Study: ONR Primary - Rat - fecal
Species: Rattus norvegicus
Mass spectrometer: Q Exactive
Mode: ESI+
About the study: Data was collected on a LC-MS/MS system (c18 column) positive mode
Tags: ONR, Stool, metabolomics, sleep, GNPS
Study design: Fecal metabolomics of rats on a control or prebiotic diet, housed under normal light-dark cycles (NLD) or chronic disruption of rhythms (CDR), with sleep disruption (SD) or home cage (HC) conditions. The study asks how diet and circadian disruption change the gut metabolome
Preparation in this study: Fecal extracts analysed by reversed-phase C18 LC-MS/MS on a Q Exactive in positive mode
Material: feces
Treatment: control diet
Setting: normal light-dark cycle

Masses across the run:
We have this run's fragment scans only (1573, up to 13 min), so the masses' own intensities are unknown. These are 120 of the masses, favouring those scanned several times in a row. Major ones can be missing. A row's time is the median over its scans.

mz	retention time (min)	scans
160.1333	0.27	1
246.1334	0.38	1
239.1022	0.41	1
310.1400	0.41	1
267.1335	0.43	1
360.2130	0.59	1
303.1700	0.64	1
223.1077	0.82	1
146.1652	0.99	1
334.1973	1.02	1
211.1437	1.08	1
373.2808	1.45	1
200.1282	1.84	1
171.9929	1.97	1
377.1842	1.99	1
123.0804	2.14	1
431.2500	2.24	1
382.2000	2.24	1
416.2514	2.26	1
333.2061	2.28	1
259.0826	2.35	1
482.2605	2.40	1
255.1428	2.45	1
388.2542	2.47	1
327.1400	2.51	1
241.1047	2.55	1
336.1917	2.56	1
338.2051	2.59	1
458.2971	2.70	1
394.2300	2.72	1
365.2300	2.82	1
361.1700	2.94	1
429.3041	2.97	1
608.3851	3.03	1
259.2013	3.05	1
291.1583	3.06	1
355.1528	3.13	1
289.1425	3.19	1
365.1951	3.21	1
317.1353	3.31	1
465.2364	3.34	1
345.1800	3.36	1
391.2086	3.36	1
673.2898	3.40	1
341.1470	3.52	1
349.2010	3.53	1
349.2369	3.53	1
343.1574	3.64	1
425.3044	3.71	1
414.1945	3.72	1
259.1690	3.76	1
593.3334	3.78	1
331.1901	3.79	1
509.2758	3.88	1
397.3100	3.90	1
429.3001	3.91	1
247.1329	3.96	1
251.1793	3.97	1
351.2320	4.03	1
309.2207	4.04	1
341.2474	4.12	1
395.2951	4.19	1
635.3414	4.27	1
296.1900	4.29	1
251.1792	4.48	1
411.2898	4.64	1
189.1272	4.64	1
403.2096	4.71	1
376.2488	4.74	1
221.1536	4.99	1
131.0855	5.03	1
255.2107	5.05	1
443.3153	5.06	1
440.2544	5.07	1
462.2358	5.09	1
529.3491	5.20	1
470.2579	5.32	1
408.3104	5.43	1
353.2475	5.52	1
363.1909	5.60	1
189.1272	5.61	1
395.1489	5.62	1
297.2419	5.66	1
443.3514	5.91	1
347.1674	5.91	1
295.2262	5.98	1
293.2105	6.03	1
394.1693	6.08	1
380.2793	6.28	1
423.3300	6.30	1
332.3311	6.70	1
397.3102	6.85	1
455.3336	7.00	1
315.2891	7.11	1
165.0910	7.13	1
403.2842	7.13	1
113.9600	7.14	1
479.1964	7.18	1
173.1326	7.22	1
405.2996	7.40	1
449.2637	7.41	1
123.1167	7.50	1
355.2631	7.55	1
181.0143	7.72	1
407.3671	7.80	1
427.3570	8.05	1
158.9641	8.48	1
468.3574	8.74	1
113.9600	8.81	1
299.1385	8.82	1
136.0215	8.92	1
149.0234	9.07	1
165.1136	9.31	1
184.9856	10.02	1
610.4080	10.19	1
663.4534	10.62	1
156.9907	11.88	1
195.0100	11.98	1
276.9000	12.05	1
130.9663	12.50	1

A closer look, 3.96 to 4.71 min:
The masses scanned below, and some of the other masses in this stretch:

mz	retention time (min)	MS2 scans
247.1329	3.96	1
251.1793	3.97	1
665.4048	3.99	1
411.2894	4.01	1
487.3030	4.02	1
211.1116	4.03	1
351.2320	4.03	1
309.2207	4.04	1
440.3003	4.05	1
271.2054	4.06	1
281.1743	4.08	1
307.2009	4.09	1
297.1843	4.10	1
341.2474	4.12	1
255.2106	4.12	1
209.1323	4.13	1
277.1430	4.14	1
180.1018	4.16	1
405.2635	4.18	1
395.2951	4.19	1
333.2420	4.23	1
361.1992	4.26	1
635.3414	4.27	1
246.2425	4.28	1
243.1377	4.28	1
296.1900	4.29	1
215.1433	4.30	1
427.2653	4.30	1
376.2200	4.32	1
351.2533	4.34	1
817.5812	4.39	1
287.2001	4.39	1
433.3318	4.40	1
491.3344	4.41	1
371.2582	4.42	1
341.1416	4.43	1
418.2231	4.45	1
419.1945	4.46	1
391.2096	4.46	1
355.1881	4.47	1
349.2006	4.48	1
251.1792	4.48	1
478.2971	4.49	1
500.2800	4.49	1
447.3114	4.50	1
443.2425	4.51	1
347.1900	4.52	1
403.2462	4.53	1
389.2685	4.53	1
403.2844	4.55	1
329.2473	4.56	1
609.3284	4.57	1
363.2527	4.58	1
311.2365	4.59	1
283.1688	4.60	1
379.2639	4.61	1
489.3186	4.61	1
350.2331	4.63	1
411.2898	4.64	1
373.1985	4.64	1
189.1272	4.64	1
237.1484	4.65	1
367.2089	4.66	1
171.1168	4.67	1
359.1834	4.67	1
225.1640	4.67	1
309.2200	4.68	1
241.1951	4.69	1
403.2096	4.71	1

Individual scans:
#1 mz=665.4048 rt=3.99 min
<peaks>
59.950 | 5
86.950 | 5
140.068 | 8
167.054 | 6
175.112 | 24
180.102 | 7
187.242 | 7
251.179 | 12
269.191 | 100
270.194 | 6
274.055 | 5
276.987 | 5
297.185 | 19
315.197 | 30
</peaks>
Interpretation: The ion is C40H57O8+.
Assigned peaks:
  175.112: C12H15O+
  251.179: C19H23+
  269.191: C19H25O+
  297.185: C20H25O2+
  315.197: C20H27O3+

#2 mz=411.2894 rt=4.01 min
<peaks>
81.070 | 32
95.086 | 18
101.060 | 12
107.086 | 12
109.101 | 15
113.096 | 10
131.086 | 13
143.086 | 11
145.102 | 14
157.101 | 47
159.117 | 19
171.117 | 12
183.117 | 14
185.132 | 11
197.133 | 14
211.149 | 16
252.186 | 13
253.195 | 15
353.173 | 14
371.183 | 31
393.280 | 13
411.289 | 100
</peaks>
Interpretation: C27H39O3+; most likely C27H42O5 as [M+H-2H2O]+. No structure assigned. Likely class: Steroids and steroid derivatives.
Assigned peaks:
  81.070: C6H9+
  95.086: C7H11+
  101.060: C5H9O2+
  107.086: C8H11+
  109.101: C8H13+
  113.096: C7H13O+
  131.086: C10H11+
  143.086: C11H11+
  145.102: C11H13+
  157.101: C12H13+
  159.117: C12H15+
  171.117: C13H15+
  183.117: C14H15+
  185.132: C14H17+
  197.133: C15H17+
  211.149: C16H19+
  253.195: C19H25+ (loss of C8H14O3)
  393.280: C27H37O2+ (loss of H2O)
  411.289: precursor

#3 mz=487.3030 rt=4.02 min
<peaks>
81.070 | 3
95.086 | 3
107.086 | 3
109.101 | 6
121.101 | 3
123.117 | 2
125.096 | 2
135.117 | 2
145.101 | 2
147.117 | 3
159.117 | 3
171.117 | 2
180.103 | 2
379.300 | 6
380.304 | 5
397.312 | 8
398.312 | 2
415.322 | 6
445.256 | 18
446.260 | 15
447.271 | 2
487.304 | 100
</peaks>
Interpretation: C27H44NaO6+; most likely C27H44O6 as [M+Na]+. No structure assigned.
Assigned peaks:
  81.070: C6H9+
  95.086: C7H11+
  107.086: C8H11+
  109.101: C8H13+
  121.101: C9H13+
  123.117: C9H15+
  125.096: C8H13O+
  135.117: C10H15+
  145.101: C11H13+
  147.117: C11H15+
  159.117: C12H15+
  171.117: C13H15+
  445.256: C24H38NaO6+ (loss of C3H6)
  447.271: C24H40NaO6+ (loss of C3H4)
  487.304: precursor
Chance of each structure for C27H44O6 [M+Na]+:
  Ecdysone, CC(C(O)CCC(C)(C)O)C1CCC2(O)C3=CC(=O)C4CC(O)C(O)CC4(C)C3CCC12C, p=15%
  CC(C)(O)CCC(O)C(C)(O)C1CCC2C3=CC(=O)C4CC(O)C(O)CC4(C)C3CCC21C, p=11%
  Ponasterone A, CC(C)CCC(O)C(C)(O)C1CCC2(O)C3=CC(=O)C4CC(O)C(O)CC4(C)C3CCC12C, p=5%
  Alliogenin, CC1CCC2(OC1)OC1CC3C4CC(O)C5(O)CC(O)C(O)CC5(C)C4CCC3(C)C1C2C, p=4%
  none of these, p=65%

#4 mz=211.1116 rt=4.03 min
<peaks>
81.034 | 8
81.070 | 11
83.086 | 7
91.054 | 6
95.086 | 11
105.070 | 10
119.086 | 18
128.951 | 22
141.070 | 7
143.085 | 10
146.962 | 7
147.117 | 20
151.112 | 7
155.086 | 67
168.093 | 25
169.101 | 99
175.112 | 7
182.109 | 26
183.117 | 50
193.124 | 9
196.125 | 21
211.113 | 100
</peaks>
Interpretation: The ion is C15H15O+.
Assigned peaks:
  81.034: C5H5O+ (loss of C10H10)
  81.070: C6H9+ (loss of C9H6O)
  91.054: C7H7+ (loss of C8H8O)
  95.086: C7H11+ (loss of C8H4O)
  105.070: C8H9+ (loss of C7H6O)
  119.086: C9H11+ (loss of C6H4O)
  141.070: C11H9+ (loss of C4H6O)
  143.085: C11H11+ (loss of C4H4O)
  155.086: C12H11+ (loss of C3H4O)
  168.093: C13H12+•
  169.101: C13H13+ (loss of C2H2O)
  182.109: C14H14+•
  183.117: C14H15+ (loss of CO)
  211.113: precursor

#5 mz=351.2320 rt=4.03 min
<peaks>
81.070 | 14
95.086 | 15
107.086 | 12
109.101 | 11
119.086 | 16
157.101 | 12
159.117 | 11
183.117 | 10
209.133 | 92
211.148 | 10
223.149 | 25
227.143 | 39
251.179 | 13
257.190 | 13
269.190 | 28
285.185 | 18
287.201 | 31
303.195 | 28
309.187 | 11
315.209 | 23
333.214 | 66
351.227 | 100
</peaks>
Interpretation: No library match. No confident formula. By mass alone: 159.117 C12H15+, 157.101 C12H13+, 119.086 C9H11+, 109.101 C8H13+, 107.086 C8H11+, 95.086 C7H11+, 81.070 C6H9+.

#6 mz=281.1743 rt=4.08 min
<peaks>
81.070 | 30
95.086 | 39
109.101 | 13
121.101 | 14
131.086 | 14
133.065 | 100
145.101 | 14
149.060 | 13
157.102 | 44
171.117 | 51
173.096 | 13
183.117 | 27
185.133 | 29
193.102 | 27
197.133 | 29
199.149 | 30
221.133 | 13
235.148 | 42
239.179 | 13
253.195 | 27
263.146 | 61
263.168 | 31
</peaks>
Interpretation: The ion is C16H25O4+.
Assigned peaks:
  81.070: C6H9+
  95.086: C7H11+ (loss of C9H14O4)
  109.101: C8H13+ (loss of C8H12O4)
  121.101: C9H13+ (loss of C7H12O4)
  131.086: C10H11+ (loss of C6H14O4)
  133.065: C9H9O+ (loss of C7H16O3)
  145.101: C11H13+ (loss of C5H12O4)
  149.060: C9H9O2+ (loss of C7H16O2)
  171.117: C13H15+
  183.117: C14H15+
  185.133: C14H17+
  193.102: C15H13+
  197.133: C15H17+
  199.149: C15H19+
Chance of each structure for C16H24O4 [M+H]+:
  CC1CCCC=CC2CC(O)CC2C(O)C=CC(=O)O1, p=26%
  none of these, p=74%

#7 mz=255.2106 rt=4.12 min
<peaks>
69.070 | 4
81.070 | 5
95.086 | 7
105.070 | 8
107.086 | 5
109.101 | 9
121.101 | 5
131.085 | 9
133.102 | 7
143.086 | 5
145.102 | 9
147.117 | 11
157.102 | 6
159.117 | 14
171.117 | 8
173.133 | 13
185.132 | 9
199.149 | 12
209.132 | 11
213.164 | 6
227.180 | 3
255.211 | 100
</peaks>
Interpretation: The ion is C19H27+.
Assigned peaks:
  69.070: C5H9+ (loss of C14H18)
  81.070: C6H9+ (loss of C13H18)
  95.086: C7H11+ (loss of C12H16)
  105.070: C8H9+ (loss of C11H18)
  107.086: C8H11+ (loss of C11H16)
  109.101: C8H13+ (loss of C11H14)
  121.101: C9H13+ (loss of C10H14)
  131.085: C10H11+ (loss of C9H16)
  133.102: C10H13+ (loss of C9H14)
  143.086: C11H11+ (loss of C8H16)
  145.102: C11H13+ (loss of C8H14)
  147.117: C11H15+ (loss of C8H12)
  157.102: C12H13+ (loss of C7H14)
  159.117: C12H15+ (loss of C7H12)
  171.117: C13H15+ (loss of C6H12)
  173.133: C13H17+ (loss of C6H10)
  185.132: C14H17+ (loss of C5H10)
  199.149: C15H19+ (loss of C4H8)
  213.164: C16H21+ (loss of C3H6)
  227.180: C17H23+ (loss of C2H4)
  255.211: precursor

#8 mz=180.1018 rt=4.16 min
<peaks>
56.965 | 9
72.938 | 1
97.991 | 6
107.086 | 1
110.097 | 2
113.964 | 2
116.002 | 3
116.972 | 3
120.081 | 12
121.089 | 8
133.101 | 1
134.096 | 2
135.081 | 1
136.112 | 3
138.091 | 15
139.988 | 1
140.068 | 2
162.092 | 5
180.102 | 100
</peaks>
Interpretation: The ion is C10H14NO2+.
Assigned peaks:
  107.086: C8H11+ (loss of C2H3NO2)
  110.097: C7H12N+ (loss of C3H2O2)
  120.081: C8H10N+ (loss of C2H4O2)
  121.089: C8H11N+•
  134.096: C9H12N+ (loss of CH2O2)
  135.081: C9H11O+ (loss of CH3NO)
  136.112: C9H14N+ (loss of CO2)
  138.091: C8H12NO+ (loss of C2H2O)
  162.092: C10H12NO+ (loss of H2O)
  180.102: precursor

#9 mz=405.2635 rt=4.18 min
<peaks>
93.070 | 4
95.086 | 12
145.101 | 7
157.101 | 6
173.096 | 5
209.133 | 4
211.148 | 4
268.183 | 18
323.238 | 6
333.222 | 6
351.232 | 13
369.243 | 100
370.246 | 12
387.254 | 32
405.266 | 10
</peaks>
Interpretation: Level 3: related to the [M+H-2H2O]+ ion of 3alpha,6beta,7beta,12alpha-Tetrahydroxy-5beta-cholan-24-oic Acid, CC(CCC(=O)O)C1CCC2C3C(O)C(O)C4CC(O)CCC4(C)C3CC(O)C12C, with +O (+15.9949 Da). Ion formula C24H37O5+. The scaffold is a hypothesis.
Assigned peaks:
  95.086: C7H11+
  145.101: C11H13+
  157.101: C12H13+
  173.096: C12H13O+
  209.133: C16H17+
  211.148: C16H19+ (loss of C8H18O5)
  268.183: C19H24O+•
  323.238: C23H31O+
  333.222: C24H29O+
  351.232: C24H31O2+ (loss of 3 H2O)
  369.243: C24H33O3+ (loss of 2 H2O)
  387.254: C24H35O4+ (loss of H2O)
  405.266: precursor

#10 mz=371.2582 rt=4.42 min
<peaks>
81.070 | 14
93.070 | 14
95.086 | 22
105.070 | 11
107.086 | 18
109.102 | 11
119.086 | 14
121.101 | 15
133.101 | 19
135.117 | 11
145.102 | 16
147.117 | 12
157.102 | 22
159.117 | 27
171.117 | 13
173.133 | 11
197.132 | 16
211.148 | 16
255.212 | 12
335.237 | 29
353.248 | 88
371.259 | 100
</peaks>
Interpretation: The ion is C24H35O3+. Likely class: Steroids and steroid derivatives.
Assigned peaks:
  81.070: C6H9+
  93.070: C7H9+
  95.086: C7H11+
  105.070: C8H9+
  107.086: C8H11+
  109.102: C8H13+
  119.086: C9H11+
  121.101: C9H13+
  133.101: C10H13+
  135.117: C10H15+
  145.102: C11H13+
  147.117: C11H15+
  157.102: C12H13+
  159.117: C12H15+
  171.117: C13H15+
  173.133: C13H17+ (loss of C11H18O3)
  197.132: C15H17+ (loss of C9H18O3)
  211.148: C16H19+ (loss of C8H16O3)
  335.237: C24H31O+ (loss of 2 H2O)
  353.248: C24H33O2+ (loss of H2O)
  371.259: precursor

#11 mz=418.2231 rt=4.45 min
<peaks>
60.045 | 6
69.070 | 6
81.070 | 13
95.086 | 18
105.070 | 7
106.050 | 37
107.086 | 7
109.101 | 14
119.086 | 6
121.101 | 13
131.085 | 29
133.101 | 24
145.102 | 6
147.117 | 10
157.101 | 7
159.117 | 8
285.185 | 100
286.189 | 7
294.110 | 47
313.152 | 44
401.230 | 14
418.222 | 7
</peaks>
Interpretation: The ion is C23H32NO6+. Likely class: Prenol lipids.
Assigned peaks:
  60.045: C2H6NO+
  69.070: C5H9+
  81.070: C6H9+
  95.086: C7H11+
  105.070: C8H9+
  106.050: C3H8NO3+
  107.086: C8H11+
  109.101: C8H13+
  119.086: C9H11+
  121.101: C9H13+
  131.085: C10H11+
  133.101: C10H13+
  145.102: C11H13+
  147.117: C11H15+
  157.101: C12H13+
  159.117: C12H15+
  285.185: C19H25O2+ (loss of C4H7NO4)
  294.110: C15H18O6+•
  313.152: C15H23NO6+•
  418.222: precursor

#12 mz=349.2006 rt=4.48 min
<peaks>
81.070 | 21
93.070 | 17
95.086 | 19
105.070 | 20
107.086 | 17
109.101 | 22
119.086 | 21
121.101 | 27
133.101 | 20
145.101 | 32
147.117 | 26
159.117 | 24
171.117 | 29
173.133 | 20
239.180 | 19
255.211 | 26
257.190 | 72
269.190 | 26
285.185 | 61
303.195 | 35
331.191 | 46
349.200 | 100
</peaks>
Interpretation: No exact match. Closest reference: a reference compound, C=CC1(C)CC(O)C2(CCC3C(C)(C(=O)O)CCCC3(C)C2=O)C1 ([M+H]+ 335.2217), shifted by +13.9793 (+O -H2). Formula C20H28O5, [M+H]+. Treat the relationship as a lead only.
Assigned peaks:
  105.070: C8H9+
  107.086: C8H11+
  109.101: C8H13+
  119.086: C9H11+
  121.101: C9H13+
  133.101: C10H13+
  145.101: C11H13+
  147.117: C11H15+
  159.117: C12H15+ (loss of C8H14O5)
  171.117: C13H15+ (loss of C7H14O5)
  173.133: C13H17+ (loss of C7H12O5)
  257.190: C18H25O+ (loss of C2H4O4)
  269.190: C19H25O+ (loss of CH4O4)
  285.185: C19H25O2+ (loss of CH2O2 + H2O)
  303.195: C19H27O3+ (loss of CH2O2)
  331.191: C20H27O4+ (loss of H2O)
  349.200: precursor

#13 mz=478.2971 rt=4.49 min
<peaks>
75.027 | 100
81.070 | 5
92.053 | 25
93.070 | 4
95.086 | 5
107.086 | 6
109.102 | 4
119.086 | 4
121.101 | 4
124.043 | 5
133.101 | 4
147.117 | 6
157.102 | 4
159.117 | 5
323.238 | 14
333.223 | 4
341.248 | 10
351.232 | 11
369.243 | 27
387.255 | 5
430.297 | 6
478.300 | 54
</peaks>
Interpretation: Level 3: related to the [M+H]+ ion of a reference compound, CSCCNC1CCC2(C)C(C1)CC(O)C1C2CC(O)C2(C)C(C(C)CCC(=O)O)CCC12, with -H4 (-4.0313 Da). Likely C27H43NO4S, observed as [M+H]+. Treat the relationship as a lead only.
Assigned peaks:
  75.027: C3H7S+
  81.070: C6H9+
  92.053: C3H10NS+
  93.070: C7H9+
  95.086: C7H11+
  107.086: C8H11+
  109.102: C8H13+
  119.086: C9H11+
  121.101: C9H13+
  133.101: C10H13+
  147.117: C11H15+
  157.102: C12H13+
  159.117: C12H15+
  351.232: C24H31O2+
  478.300: precursor

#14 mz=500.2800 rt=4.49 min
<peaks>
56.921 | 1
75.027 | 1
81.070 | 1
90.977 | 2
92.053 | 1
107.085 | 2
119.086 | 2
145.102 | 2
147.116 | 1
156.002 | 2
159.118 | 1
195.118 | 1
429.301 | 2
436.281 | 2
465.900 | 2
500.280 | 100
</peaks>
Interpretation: Elutes with scan 13, and together they fit one molecule, C27H43NO4S, as [M+H]+ there and [M+Na]+ here. So this ion is probably C27H43NNaO4S+.
Assigned peaks:
  75.027: C3H7S+
  81.070: C6H9+
  92.053: C3H10NS+
  107.085: C8H11+
  119.086: C9H11+
  145.102: C11H13+
  147.116: C11H15+
  195.118: C10H20NaS+
  429.301: C27H41O4+ (loss of H2NNaS)
  500.280: precursor

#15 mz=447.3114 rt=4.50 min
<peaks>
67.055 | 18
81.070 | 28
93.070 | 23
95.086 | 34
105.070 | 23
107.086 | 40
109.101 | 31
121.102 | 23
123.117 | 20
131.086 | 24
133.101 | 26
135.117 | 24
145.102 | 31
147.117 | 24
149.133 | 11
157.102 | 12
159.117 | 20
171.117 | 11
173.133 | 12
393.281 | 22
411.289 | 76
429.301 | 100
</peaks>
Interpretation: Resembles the [M+H-H2O]+ spectrum of cholic acid (CC(CCC(=O)O)C1CCC2C3C(O)CC4CC(O)CCC4(C)C3CC(O)C12C, m/z 391.2843); the precursor differs by +C3H4O. That gives C27H43O5+. Treat the relationship as a lead only.
Assigned peaks:
  67.055: C5H7+
  81.070: C6H9+
  93.070: C7H9+
  95.086: C7H11+
  105.070: C8H9+
  107.086: C8H11+
  109.101: C8H13+
  121.102: C9H13+
  131.086: C10H11+
  133.101: C10H13+
  135.117: C10H15+
  145.102: C11H13+
  147.117: C11H15+
  149.133: C11H17+
  157.102: C12H13+
  159.117: C12H15+
  171.117: C13H15+
  173.133: C13H17+
  393.281: C27H37O2+ (loss of 3 H2O)
  411.289: C27H39O3+ (loss of 2 H2O)
  429.301: C27H41O4+ (loss of H2O)

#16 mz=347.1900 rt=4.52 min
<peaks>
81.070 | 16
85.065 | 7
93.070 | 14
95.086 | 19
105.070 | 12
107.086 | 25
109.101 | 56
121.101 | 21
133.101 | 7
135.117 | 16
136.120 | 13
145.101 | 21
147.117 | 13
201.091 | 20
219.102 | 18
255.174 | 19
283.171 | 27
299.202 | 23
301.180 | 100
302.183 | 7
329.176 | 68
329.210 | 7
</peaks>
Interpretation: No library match. No confident formula. By mass alone: 147.117 C11H15+, 145.101 C11H13+, 135.117 C10H15+, 133.101 C10H13+, 121.101 C9H13+, 109.101 C8H13+, 107.086 C8H11+, 105.070 C8H9+, 95.086 C7H11+, 93.070 C7H9+, 85.065 C5H9O+, 81.070 C6H9+.

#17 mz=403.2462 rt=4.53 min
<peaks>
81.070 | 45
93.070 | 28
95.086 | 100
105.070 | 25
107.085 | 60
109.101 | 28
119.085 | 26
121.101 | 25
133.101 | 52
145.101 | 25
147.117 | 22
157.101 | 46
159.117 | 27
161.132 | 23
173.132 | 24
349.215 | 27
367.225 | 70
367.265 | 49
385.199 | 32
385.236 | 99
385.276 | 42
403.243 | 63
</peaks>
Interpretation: C24H35O5+; most likely C24H34O5 as [M+H]+. No structure assigned. Likely class: Steroids and steroid derivatives.
Assigned peaks:
  81.070: C6H9+
  93.070: C7H9+
  95.086: C7H11+
  105.070: C8H9+
  107.085: C8H11+
  109.101: C8H13+
  119.085: C9H11+
  121.101: C9H13+
  133.101: C10H13+
  145.101: C11H13+
  147.117: C11H15+
  157.101: C12H13+
  159.117: C12H15+
  161.132: C12H17+
  173.132: C13H17+
  385.236: C24H33O4+ (loss of H2O)

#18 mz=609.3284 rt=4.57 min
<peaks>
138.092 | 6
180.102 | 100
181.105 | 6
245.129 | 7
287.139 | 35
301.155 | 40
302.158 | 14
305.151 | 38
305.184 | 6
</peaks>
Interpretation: C33H45N4O7+; most likely C33H44N4O7 as [M+H]+. No structure assigned. Likely class: Tetrapyrroles and derivatives.
Assigned peaks:
  138.092: C8H12NO+
  180.102: C10H14NO2+
  245.129: C14H17N2O2+
  287.139: C16H19N2O3+
  301.155: C17H21N2O3+
  305.151: C16H21N2O4+

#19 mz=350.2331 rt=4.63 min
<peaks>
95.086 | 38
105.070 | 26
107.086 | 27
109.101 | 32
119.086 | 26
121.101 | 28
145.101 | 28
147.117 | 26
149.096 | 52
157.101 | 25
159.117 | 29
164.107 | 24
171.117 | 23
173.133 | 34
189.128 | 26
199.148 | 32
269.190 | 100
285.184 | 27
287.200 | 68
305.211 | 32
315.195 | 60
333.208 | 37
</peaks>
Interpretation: Ion formula probably C20H32NO4+. This ion alone may not settle the call.
Assigned peaks:
  95.086: C7H11+
  105.070: C8H9+
  107.086: C8H11+
  109.101: C8H13+
  119.086: C9H11+
  121.101: C9H13+
  145.101: C11H13+
  147.117: C11H15+
  149.096: C10H13O+
  157.101: C12H13+ (loss of C8H19NO4)
  159.117: C12H15+ (loss of C8H17NO4)
  164.107: C10H14NO+ (loss of C10H18O3)
  171.117: C13H15+ (loss of C7H17NO4)
  173.133: C13H17+ (loss of C7H15NO4)
  189.128: C13H17O+ (loss of C7H15NO3)
  199.148: C15H19+ (loss of C5H13NO4)
  269.190: C19H25O+
  285.184: C19H25O2+
  287.200: C19H27O2+ (loss of CH5NO2)
  305.211: C19H29O3+ (loss of CH3NO)
  315.195: C20H27O3+ (loss of H2O + NH3)
  333.208: C20H29O4+ (loss of NH3)

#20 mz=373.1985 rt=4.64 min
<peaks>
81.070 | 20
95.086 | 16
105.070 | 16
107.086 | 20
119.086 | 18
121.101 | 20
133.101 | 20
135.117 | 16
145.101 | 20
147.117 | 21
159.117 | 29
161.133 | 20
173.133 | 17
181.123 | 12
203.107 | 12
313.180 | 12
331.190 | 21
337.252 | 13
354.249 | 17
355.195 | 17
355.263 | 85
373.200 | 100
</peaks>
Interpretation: C20H30NaO5+; most likely C20H30O5 as [M+Na]+. No structure assigned.
Assigned peaks:
  81.070: C6H9+
  95.086: C7H11+
  105.070: C8H9+
  107.086: C8H11+
  119.086: C9H11+
  121.101: C9H13+
  133.101: C10H13+
  135.117: C10H15+
  145.101: C11H13+
  147.117: C11H15+
  159.117: C12H15+
  161.133: C12H17+
  173.133: C13H17+
  181.123: C11H17O2+ (loss of C9H13NaO3)
  203.107: C13H15O2+ (loss of C7H15NaO3)
  313.180: C20H25O3+
  331.190: C20H27O4+
  373.200: precursor

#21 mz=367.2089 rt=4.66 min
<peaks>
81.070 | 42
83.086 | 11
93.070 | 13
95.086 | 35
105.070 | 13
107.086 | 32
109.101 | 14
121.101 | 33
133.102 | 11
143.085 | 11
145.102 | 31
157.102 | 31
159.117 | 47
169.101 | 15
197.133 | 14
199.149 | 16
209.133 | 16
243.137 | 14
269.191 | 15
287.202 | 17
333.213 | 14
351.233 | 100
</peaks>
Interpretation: Ion formula probably C18H32NaO6+. This spectrum alone may not be enough to confirm it.
Assigned peaks:
  81.070: C6H9+
  83.086: C6H11+
  93.070: C7H9+
  95.086: C7H11+
  105.070: C8H9+
  107.086: C8H11+
  109.101: C8H13+
  121.101: C9H13+
  133.102: C10H13+
  143.085: C11H11+
  145.102: C11H13+
  157.102: C12H13+
  159.117: C12H15+
  169.101: C13H13+
  197.133: C15H17+
  199.149: C15H19+
  209.133: C16H17+
  243.137: C16H19O2+

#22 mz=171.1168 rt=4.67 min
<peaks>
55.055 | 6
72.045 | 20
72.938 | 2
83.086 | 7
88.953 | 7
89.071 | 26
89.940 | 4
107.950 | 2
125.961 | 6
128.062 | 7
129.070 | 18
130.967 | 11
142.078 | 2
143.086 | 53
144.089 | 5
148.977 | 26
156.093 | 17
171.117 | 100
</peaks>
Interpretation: The ion is C13H15+. A better scan would help confirm this.
Assigned peaks:
  55.055: C4H7+ (loss of C9H8)
  83.086: C6H11+ (loss of C7H4)
  128.062: C10H8+•
  129.070: C10H9+ (loss of C3H6)
  143.086: C11H11+ (loss of C2H4)
  156.093: C12H12+•
  171.117: precursor

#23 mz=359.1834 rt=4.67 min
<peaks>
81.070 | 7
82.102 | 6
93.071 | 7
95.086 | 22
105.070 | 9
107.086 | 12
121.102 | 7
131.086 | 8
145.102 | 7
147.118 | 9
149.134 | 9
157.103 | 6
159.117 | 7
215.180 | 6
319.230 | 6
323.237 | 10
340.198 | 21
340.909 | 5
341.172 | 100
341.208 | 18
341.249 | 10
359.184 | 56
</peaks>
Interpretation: Ion formula probably C19H28NaO5+.
Assigned peaks:
  81.070: C6H9+
  93.071: C7H9+
  95.086: C7H11+
  105.070: C8H9+
  107.086: C8H11+
  121.102: C9H13+
  131.086: C10H11+
  145.102: C11H13+
  147.118: C11H15+
  149.134: C11H17+
  159.117: C12H15+
  215.180: C16H23+ (loss of C3H5NaO5)
  341.172: C19H26NaO4+ (loss of H2O)
  359.184: precursor

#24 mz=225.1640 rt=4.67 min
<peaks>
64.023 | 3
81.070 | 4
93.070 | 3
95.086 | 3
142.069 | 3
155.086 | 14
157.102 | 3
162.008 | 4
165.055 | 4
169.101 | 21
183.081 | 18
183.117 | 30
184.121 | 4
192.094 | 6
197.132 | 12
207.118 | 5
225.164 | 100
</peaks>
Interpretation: Ion formula probably C17H21+.
Assigned peaks:
  81.070: C6H9+ (loss of C11H12)
  93.070: C7H9+ (loss of C10H12)
  95.086: C7H11+ (loss of C10H10)
  155.086: C12H11+ (loss of C5H10)
  157.102: C12H13+ (loss of C5H8)
  169.101: C13H13+ (loss of C4H8)
  183.117: C14H15+ (loss of C3H6)
  197.132: C15H17+ (loss of C2H4)
  225.164: precursor

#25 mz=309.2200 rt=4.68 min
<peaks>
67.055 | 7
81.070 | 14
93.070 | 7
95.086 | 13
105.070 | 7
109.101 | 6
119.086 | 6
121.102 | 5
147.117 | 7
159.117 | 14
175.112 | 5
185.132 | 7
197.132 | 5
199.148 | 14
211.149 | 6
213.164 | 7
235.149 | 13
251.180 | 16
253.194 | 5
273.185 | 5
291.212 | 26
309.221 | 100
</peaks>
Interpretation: The ion is C22H29O+.
Assigned peaks:
  67.055: C5H7+
  81.070: C6H9+
  93.070: C7H9+
  95.086: C7H11+
  105.070: C8H9+
  109.101: C8H13+
  119.086: C9H11+ (loss of C13H18O)
  121.102: C9H13+ (loss of C13H16O)
  147.117: C11H15+ (loss of C11H14O)
  159.117: C12H15+ (loss of C10H14O)
  175.112: C12H15O+ (loss of C10H14)
  185.132: C14H17+ (loss of C8H12O)
  197.132: C15H17+ (loss of C7H12O)
  199.148: C15H19+ (loss of C7H10O)
  211.149: C16H19+ (loss of C6H10O)
  213.164: C16H21+ (loss of C6H8O)
  235.149: C18H19+ (loss of C4H10O)
  251.180: C19H23+ (loss of C3H6O)
  253.194: C19H25+ (loss of C3H4O)
  309.221: precursor

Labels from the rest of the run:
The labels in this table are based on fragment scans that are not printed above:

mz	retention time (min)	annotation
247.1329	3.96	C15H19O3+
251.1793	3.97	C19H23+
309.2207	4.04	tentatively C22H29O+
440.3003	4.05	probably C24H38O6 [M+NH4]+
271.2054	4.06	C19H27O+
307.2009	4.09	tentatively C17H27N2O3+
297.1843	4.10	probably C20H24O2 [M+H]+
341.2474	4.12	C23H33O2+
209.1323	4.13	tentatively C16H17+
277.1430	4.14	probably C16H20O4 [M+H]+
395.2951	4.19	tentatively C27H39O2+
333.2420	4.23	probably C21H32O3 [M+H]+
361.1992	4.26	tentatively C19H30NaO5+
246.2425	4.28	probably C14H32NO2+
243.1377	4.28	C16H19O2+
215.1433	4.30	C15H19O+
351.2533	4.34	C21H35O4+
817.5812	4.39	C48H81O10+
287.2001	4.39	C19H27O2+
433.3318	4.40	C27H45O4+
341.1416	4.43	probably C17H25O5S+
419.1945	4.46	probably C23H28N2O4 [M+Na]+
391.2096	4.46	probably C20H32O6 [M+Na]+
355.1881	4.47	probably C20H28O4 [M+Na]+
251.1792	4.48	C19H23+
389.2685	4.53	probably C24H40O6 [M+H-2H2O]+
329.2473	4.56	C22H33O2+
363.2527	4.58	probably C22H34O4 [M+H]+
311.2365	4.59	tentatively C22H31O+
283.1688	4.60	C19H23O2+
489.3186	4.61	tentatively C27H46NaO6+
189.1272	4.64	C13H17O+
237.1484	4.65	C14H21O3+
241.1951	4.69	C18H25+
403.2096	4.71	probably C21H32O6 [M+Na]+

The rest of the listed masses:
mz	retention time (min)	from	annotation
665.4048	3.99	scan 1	C40H57O8+
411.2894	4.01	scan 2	probably C27H42O5 [M+H-2H2O]+
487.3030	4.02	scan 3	probably C27H44O6 [M+Na]+
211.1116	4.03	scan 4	C15H15O+
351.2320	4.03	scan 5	not assigned
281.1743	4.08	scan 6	C16H25O4+
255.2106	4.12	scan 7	C19H27+
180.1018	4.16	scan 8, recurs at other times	C10H14NO2+ (perhaps background, or a peak's tail)
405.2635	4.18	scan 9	C24H37O5+
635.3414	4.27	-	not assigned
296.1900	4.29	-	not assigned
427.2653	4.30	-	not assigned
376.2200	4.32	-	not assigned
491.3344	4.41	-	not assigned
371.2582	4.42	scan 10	C24H35O3+
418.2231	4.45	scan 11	C23H32NO6+
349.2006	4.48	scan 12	probably C20H28O5 [M+H]+
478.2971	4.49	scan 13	probably C27H43NO4S [M+H]+
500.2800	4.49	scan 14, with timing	probably [M+Na]+ of the molecule that gives 478.2971 (C27H43NO4S)
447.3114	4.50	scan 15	C27H43O5+
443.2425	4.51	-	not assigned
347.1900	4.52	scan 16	not assigned
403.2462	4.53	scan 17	probably C24H34O5 [M+H]+
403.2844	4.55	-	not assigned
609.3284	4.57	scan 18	probably C33H44N4O7 [M+H]+
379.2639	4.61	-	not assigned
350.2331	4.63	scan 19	tentatively C20H32NO4+
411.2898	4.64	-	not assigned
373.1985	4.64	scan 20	probably C20H30O5 [M+Na]+
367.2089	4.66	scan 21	tentatively C18H32NaO6+
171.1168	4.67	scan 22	probably C13H15+
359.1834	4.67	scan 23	tentatively C19H28NaO5+
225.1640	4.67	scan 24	tentatively C17H21+
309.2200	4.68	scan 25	C22H29O+

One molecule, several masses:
- At 4.49 min, 2 masses probably come from one molecule, C27H43NO4S: 478.2971 [M+H]+ and 500.2800 [M+Na]+.